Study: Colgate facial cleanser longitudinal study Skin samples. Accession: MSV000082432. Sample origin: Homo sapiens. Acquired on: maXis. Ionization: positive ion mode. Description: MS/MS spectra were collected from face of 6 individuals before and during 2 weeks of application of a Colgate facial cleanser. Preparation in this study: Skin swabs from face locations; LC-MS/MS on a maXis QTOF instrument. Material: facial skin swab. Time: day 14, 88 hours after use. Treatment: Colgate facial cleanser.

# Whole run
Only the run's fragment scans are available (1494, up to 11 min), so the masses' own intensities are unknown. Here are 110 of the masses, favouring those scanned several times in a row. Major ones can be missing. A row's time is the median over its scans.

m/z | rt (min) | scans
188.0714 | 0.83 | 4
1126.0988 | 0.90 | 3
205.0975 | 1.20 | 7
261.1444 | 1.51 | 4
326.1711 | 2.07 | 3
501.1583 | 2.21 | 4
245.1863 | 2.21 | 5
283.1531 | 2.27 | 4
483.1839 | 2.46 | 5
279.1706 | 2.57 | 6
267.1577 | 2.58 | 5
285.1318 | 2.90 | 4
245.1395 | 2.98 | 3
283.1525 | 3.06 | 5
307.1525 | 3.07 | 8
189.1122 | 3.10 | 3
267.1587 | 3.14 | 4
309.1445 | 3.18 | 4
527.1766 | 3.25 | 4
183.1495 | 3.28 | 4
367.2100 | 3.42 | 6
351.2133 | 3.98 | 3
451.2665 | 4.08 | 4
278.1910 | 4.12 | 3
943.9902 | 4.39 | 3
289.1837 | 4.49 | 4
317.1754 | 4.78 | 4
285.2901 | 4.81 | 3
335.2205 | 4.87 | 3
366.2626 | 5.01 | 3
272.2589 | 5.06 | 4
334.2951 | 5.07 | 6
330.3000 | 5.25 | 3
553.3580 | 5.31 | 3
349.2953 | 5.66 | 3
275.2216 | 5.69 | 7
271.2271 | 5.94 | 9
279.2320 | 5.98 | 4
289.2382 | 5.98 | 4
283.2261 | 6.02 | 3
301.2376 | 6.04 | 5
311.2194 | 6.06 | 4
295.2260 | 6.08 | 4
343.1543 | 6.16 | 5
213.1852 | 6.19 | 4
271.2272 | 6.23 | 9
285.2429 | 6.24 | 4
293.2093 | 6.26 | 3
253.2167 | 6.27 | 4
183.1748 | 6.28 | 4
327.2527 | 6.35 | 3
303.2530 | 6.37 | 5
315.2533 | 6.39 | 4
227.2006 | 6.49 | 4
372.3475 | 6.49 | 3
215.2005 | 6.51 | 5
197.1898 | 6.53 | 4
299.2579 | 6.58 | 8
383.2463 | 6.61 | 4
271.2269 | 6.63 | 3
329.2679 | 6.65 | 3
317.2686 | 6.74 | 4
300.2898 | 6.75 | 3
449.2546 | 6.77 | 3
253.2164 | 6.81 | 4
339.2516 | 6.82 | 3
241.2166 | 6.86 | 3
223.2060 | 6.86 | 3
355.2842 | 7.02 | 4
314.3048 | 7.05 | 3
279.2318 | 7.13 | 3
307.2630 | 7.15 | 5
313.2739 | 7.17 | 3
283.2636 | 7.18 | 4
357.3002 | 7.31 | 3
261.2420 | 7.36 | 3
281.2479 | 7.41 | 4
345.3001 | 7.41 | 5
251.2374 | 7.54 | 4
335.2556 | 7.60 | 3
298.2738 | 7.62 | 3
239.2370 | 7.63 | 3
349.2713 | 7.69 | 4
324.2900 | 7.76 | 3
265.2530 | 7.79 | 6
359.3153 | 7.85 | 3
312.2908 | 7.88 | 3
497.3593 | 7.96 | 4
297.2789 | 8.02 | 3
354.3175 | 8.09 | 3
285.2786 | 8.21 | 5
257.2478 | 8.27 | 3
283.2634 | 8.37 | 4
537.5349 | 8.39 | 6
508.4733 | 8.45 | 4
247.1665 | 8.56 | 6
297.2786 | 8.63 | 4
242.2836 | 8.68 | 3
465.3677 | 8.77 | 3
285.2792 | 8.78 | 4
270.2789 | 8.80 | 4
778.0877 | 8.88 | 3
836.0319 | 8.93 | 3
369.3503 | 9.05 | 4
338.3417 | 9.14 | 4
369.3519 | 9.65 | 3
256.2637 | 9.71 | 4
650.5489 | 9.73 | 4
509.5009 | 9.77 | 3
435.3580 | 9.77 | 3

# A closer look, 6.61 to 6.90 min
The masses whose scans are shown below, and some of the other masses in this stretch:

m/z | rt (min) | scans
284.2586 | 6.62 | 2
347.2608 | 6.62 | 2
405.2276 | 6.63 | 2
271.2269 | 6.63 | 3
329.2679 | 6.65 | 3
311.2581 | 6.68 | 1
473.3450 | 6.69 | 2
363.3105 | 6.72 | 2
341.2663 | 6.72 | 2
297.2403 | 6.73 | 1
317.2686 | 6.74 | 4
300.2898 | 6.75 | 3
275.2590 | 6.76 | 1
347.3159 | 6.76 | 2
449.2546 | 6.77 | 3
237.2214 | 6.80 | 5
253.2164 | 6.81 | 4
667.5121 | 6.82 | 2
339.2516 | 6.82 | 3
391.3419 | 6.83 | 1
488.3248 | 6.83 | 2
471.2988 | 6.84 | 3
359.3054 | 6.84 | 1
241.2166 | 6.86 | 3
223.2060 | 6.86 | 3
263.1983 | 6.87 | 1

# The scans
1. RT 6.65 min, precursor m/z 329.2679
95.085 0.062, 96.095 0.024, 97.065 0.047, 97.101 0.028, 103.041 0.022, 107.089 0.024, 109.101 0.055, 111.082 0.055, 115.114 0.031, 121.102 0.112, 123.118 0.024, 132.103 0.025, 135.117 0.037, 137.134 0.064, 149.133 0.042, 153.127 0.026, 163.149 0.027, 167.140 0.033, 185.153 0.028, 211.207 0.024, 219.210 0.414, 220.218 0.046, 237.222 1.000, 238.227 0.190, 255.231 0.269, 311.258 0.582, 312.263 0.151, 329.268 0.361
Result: Likely the lipid MG 16:1 (C19H36O4, [M+H]+).
Peak assignments:
  329.268 C19H37O4+ (precursor)
  311.258 C19H35O3+ (loss of H2O)
  255.231 C16H31O2+ (loss of C3H6O2)
  237.222 C16H29O+ (loss of C3H8O3)
  219.210 C16H27+
  149.133 C11H17+
  121.102 C9H13+
  109.101 C8H13+
  97.065 C6H9O+
  95.085 C7H11+

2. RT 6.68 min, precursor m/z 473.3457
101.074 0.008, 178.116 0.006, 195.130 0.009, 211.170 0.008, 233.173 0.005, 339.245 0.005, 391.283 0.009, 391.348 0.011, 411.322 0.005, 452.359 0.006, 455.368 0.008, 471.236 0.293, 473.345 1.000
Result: The ion is C24H50NaO7+. Another ion of the same compound would help confirm this.

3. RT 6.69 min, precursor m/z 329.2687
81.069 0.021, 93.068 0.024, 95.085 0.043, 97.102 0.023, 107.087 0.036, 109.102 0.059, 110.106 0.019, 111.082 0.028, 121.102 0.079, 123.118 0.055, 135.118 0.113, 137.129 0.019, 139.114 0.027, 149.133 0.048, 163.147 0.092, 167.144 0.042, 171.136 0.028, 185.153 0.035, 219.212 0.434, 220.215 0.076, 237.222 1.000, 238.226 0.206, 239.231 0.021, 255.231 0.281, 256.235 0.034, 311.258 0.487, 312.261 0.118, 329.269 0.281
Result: Likely the lipid MG 16:1 (C19H36O4, [M+H]+).
Peak assignments:
  329.269 C19H37O4+ (precursor)
  311.258 C19H35O3+ (loss of H2O)
  255.231 C16H31O2+ (loss of C3H6O2)
  237.222 C16H29O+ (loss of C3H8O3)
  219.212 C16H27+
  167.144 C11H19O+
  163.147 C12H19+
  149.133 C11H17+
  135.118 C10H15+
  123.118 C9H15+
  109.102 C8H13+
  95.085 C7H11+

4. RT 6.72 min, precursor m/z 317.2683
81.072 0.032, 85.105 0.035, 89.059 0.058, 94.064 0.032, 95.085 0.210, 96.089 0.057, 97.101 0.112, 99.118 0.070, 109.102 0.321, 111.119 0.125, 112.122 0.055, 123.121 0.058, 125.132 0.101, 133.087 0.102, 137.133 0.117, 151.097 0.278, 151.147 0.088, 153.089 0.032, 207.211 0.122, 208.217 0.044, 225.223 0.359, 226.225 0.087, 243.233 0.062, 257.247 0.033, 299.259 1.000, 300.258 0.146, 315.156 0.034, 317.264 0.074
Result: Likely the lipid MG 15:0 (C18H36O4, [M+H]+).
Peak assignments:
  299.259 C18H35O3+ (loss of H2O)
  243.233 C15H31O2+ (loss of C3H6O2)
  225.223 C15H29O+ (loss of C3H8O3)
  207.211 C15H27+
  151.147 C11H19+
  151.097 C6H15O4+
  137.133 C10H17+
  125.132 C9H17+
  109.102 C8H13+
  99.118 C7H15+
  97.101 C7H13+
  95.085 C7H11+

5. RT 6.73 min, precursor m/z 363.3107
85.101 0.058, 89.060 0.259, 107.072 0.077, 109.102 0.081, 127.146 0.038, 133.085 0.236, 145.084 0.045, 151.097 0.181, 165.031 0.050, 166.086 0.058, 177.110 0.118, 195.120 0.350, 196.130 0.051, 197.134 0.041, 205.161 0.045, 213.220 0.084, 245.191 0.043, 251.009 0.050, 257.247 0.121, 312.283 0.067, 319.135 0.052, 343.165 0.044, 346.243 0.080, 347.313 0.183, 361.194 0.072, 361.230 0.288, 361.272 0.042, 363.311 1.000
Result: The ion is C20H43O5+.

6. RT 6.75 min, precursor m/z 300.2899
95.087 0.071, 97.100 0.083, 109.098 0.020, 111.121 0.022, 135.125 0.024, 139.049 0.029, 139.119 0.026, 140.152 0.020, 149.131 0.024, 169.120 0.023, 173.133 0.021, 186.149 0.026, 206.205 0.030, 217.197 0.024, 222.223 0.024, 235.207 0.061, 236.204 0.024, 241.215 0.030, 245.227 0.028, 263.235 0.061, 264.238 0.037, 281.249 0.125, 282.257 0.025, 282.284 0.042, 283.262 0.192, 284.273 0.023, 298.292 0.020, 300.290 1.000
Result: The ion is C18H38NO2+.

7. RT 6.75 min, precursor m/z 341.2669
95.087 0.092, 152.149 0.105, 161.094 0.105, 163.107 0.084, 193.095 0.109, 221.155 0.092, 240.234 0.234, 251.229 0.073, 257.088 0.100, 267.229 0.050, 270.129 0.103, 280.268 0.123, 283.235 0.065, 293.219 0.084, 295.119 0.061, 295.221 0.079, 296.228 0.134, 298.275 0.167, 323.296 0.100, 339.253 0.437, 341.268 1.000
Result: Ion formula probably C20H37O4+. A better scan would help confirm this.

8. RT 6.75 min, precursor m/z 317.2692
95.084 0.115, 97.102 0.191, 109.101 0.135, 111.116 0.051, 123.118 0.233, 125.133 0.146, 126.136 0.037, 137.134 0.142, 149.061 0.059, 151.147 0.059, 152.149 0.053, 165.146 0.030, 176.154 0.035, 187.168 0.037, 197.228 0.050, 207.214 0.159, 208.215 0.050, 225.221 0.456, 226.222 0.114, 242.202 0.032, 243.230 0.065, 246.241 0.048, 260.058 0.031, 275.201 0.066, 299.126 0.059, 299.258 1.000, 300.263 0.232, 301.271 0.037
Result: A weak lead: MG 15:0, C18H36O4, [M+H]+. A better scan would help confirm this.
Peak assignments:
  299.258 C18H35O3+ (loss of H2O)
  243.230 C15H31O2+ (loss of C3H6O2)
  225.221 C15H29O+ (loss of C3H8O3)
  151.147 C11H19+
  125.133 C9H17+
  111.116 C8H15+
  109.101 C8H13+
  97.102 C7H13+

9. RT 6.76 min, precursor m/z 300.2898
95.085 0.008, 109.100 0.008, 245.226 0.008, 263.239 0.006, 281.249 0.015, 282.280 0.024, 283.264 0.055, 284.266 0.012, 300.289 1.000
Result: [M+H]+ of C18H37NO2; a weak lead is Palmitoylethanolamide, CCCCCCCCCCCCCCCC(=O)NCCO or something close to it.
Peak assignments:
  300.289 C18H38NO2+ (precursor)
  283.264 C18H35O2+ (loss of NH3)
  282.280 C18H36NO+ (loss of H2O)
  109.100 C8H13+
  95.085 C7H11+

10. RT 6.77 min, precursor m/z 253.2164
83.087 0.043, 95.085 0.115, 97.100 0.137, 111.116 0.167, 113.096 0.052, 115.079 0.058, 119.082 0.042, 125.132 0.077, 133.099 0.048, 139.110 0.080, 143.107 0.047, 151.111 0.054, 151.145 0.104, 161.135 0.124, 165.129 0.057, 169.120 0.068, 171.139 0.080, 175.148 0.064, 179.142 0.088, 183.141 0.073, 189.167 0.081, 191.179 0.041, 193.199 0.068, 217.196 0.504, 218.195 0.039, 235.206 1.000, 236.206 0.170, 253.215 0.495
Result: The ion is C16H29O2+.
Peak assignments:
  253.215 C16H29O2+ (precursor)
  235.206 C16H27O+ (loss of H2O)
  217.196 C16H25+ (loss of 2 H2O)
  191.179 C14H23+ (loss of C2H6O2)
  179.142 C12H19O+ (loss of C4H10O)
  175.148 C13H19+
  151.111 C10H15O+
  143.107 C8H15O2+
  125.132 C9H17+
  113.096 C7H13O+
  111.116 C8H15+
  97.100 C7H13+
  95.085 C7H11+

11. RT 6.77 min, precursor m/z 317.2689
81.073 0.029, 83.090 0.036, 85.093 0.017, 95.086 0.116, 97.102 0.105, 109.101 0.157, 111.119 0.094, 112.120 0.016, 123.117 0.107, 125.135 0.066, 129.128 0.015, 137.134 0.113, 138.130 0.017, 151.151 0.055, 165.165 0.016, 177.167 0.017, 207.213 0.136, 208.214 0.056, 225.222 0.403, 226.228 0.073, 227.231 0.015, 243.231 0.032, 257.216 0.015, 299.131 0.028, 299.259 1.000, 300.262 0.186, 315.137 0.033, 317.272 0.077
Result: Likely the lipid MG 15:0 (C18H36O4, [M+H]+).
Peak assignments:
  299.259 C18H35O3+ (loss of H2O)
  225.222 C15H29O+ (loss of C3H8O3)
  137.134 C10H17+
  123.117 C9H15+
  109.101 C8H13+
  97.102 C7H13+
  95.086 C7H11+

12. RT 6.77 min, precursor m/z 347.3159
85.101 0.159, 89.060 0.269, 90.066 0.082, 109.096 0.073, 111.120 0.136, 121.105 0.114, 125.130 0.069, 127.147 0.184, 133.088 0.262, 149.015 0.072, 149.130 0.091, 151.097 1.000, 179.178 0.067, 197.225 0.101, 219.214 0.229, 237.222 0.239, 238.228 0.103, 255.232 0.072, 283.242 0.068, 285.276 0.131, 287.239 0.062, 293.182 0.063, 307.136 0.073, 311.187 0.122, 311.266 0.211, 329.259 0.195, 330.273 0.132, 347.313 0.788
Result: Likely formula C20H42O4 ([M+H]+, ion C20H43O4+).

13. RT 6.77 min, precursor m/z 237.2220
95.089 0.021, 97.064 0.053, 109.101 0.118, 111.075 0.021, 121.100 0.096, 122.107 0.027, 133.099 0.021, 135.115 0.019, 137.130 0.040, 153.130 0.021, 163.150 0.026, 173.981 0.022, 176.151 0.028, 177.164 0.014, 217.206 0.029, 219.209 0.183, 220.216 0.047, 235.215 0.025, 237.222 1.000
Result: Likely formula C16H28O ([M+H]+, ion C16H29O+).
Peak assignments:
  219.209 C16H27+ (loss of H2O)
  177.164 C13H21+ (loss of C3H8O)
  135.115 C10H15+
  121.100 C9H13+
  109.101 C8H13+
  97.064 C6H9O+

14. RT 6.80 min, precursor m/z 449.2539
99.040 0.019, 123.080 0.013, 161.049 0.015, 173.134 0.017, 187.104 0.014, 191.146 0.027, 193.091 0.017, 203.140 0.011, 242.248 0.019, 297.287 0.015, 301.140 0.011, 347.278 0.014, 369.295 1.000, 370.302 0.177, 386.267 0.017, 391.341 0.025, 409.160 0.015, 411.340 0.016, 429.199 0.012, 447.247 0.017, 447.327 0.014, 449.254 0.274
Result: [M+Na]+ of C20H42O7S; probably 2-[2-(2-tetradecoxyethoxy)ethoxy]ethyl hydrogen sulfate, CCCCCCCCCCCCCCOCCOCCOCCOS(=O)(=O)O or a near isomer.
Peak assignments:
  369.295 C20H42NaO4+ (loss of SO3)

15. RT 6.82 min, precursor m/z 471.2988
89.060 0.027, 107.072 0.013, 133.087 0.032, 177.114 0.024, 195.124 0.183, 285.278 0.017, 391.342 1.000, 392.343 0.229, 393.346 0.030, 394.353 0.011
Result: [M+H]+ of C22H46O8S; probably CCCCCCCCCCCCCCOCCOCCOCCOCCOS(=O)(=O)O or a near isomer.
Peak assignments:
  391.342 C22H47O5+ (loss of SO3)
  195.124 C8H19O5+

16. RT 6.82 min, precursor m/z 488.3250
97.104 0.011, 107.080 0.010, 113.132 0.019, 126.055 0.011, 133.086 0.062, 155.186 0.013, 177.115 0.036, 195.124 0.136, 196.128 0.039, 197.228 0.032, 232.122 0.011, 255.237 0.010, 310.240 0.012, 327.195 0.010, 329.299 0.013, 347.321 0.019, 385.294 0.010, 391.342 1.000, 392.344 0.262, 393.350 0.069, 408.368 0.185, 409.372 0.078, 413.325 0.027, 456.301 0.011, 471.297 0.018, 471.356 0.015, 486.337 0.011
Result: Appears at about the same time as scan 15, and together they fit one molecule, C22H46O8S, as [M+H]+ there and [M+NH4]+ here. [M+NH4]+ of C22H46O8S; a weak lead is CCCCCCCCCCCCCCOCCOCCOCCOCCOS(=O)(=O)O or something close to it. Likely class: Organic sulfuric acids and derivatives.
Peak assignments:
  391.342 C22H47O5+ (loss of H3NO3S)
  133.086 C6H13O3+

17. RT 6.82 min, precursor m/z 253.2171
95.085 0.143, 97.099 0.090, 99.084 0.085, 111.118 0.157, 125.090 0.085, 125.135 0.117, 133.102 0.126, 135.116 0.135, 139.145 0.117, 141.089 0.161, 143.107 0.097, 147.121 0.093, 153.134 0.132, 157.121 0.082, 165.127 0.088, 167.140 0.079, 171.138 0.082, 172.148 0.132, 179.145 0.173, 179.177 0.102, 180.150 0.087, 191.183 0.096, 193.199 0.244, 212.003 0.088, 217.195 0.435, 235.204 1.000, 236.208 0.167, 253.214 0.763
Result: Likely formula C16H28O2 ([M+H]+, ion C16H29O2+). A better scan would help confirm this.
Peak assignments:
  253.214 C16H29O2+ (precursor)
  235.204 C16H27O+ (loss of H2O)
  217.195 C16H25+ (loss of 2 H2O)
  171.138 C10H19O2+ (loss of C6H10)
  165.127 C11H17O+ (loss of C5H12O)
  157.121 C9H17O2+ (loss of C7H12)
  143.107 C8H15O2+
  135.116 C10H15+
  133.102 C10H13+
  95.085 C7H11+

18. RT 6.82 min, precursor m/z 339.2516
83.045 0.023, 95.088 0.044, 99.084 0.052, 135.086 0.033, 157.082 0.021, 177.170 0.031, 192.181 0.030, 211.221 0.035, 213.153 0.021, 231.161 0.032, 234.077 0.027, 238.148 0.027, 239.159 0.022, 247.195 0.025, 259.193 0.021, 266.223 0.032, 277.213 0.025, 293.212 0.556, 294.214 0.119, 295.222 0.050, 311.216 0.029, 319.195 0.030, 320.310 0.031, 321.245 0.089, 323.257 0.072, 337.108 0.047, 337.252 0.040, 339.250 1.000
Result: Likely formula C20H34O4 ([M+H]+, ion C20H35O4+).
Peak assignments:
  339.250 C20H35O4+ (precursor)
  293.212 C18H29O3+ (loss of C2H6O)

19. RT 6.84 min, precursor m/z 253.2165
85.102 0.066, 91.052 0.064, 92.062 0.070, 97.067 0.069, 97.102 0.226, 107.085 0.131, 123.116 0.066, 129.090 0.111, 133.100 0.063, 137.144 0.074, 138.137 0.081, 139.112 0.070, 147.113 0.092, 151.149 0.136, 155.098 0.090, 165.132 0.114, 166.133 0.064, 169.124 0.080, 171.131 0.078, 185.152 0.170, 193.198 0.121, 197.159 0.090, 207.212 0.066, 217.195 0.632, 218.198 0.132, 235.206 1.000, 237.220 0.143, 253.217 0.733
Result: Likely formula C16H28O2 ([M+H]+, ion C16H29O2+).
Peak assignments:
  253.217 C16H29O2+ (precursor)
  235.206 C16H27O+ (loss of H2O)
  217.195 C16H25+ (loss of 2 H2O)
  207.212 C15H27+ (loss of CH2O2)
  185.152 C11H21O2+ (loss of C5H8)
  151.149 C11H19+
  139.112 C9H15O+
  133.100 C10H13+
  129.090 C7H13O2+
  123.116 C9H15+
  107.085 C8H11+
  97.102 C7H13+
  85.102 C6H13+

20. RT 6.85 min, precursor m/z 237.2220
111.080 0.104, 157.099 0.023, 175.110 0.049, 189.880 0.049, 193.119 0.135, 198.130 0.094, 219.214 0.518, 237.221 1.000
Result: The ion is C16H29O+. A better scan would help confirm this.

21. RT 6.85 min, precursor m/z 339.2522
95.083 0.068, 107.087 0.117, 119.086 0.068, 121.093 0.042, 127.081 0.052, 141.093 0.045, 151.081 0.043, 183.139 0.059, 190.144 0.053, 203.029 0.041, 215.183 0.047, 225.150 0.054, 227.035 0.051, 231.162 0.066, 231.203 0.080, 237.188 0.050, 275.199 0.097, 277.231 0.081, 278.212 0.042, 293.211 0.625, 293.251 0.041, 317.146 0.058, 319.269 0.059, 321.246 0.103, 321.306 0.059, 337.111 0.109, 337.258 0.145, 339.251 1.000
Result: The ion is C20H35O4+.
Peak assignments:
  339.251 C20H35O4+ (precursor)
  293.211 C18H29O3+ (loss of C2H6O)
  275.199 C18H27O2+
  183.139 C11H19O2+
  119.086 C9H11+

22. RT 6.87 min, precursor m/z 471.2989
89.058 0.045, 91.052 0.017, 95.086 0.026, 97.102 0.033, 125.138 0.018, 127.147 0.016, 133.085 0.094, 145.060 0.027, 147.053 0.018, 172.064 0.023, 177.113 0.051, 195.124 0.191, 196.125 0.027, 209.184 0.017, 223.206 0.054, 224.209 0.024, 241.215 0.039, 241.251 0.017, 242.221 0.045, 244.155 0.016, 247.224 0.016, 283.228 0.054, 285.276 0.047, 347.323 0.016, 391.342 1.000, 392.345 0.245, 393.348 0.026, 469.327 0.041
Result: [M+H]+ of C22H46O8S; a weak lead is CCCCCCCCCCCCCCOCCOCCOCCOCCOS(=O)(=O)O or something close to it.
Peak assignments:
  391.342 C22H47O5+ (loss of SO3)
  285.276 C18H37O2+
  223.206 C15H27O+
  195.124 C8H19O5+
  177.113 C8H17O4+
  133.085 C6H13O3+

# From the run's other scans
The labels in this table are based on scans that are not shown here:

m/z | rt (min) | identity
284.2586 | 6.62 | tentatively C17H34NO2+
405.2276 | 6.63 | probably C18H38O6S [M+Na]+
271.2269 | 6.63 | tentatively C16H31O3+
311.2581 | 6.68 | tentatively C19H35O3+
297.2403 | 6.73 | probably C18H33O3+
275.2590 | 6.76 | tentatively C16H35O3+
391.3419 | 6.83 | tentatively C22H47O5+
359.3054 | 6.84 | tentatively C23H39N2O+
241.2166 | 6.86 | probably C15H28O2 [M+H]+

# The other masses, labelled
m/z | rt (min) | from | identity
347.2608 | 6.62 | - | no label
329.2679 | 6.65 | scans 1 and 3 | likely MG 16:1, C19H36O4 [M+H]+
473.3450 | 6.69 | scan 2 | probably C24H50NaO7+
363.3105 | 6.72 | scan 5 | probably C20H43O5+
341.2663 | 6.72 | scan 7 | tentatively C20H37O4+
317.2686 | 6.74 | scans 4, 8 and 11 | likely MG 15:0, C18H36O4 [M+H]+
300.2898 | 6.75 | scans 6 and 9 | tentatively Palmitoylethanolamide or an isomer, C18H37NO2 [M+H]+
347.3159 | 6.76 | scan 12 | probably C20H42O4 [M+H]+
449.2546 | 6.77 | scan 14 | likely 2-[2-(2-tetradecoxyethoxy)ethoxy]ethyl hydrogen sulfate or an isomer, C20H42O7S [M+Na]+, usually a lab contaminant
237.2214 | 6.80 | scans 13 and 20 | probably C16H28O [M+H]+
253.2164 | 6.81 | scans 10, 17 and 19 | probably C16H28O2 [M+H]+
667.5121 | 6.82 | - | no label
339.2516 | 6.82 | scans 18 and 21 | probably C20H34O4 [M+H]+
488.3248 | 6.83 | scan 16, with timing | probably [M+NH4]+ of the molecule that gives 471.2988 (likely CCCCCCCCCCCCCCOCCOCCOCCOCCOS(=O)(=O)O or an isomer), usually a lab contaminant
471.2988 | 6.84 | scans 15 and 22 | likely CCCCCCCCCCCCCCOCCOCCOCCOCCOS(=O)(=O)O or an isomer, C22H46O8S [M+H]+, usually a lab contaminant
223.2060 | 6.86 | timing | probably [M+H-H2O]+ of the molecule that gives 241.2166 (C15H28O2)
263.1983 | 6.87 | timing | probably [M+Na]+ of the molecule that gives 241.2166 (C15H28O2)

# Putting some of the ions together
- At 6.84 min, 2 masses probably come from one molecule, likely CCCCCCCCCCCCCCOCCOCCOCCOCCOS(=O)(=O)O or an isomer (C22H46O8S), usually a lab contaminant: 471.2988 [M+H]+ and 488.3248 [M+NH4]+.
- At 6.86 min, 3 masses probably come from one molecule, C15H28O2: 241.2166 [M+H]+, 263.1983 [M+Na]+ and 223.2060 [M+H-H2O]+.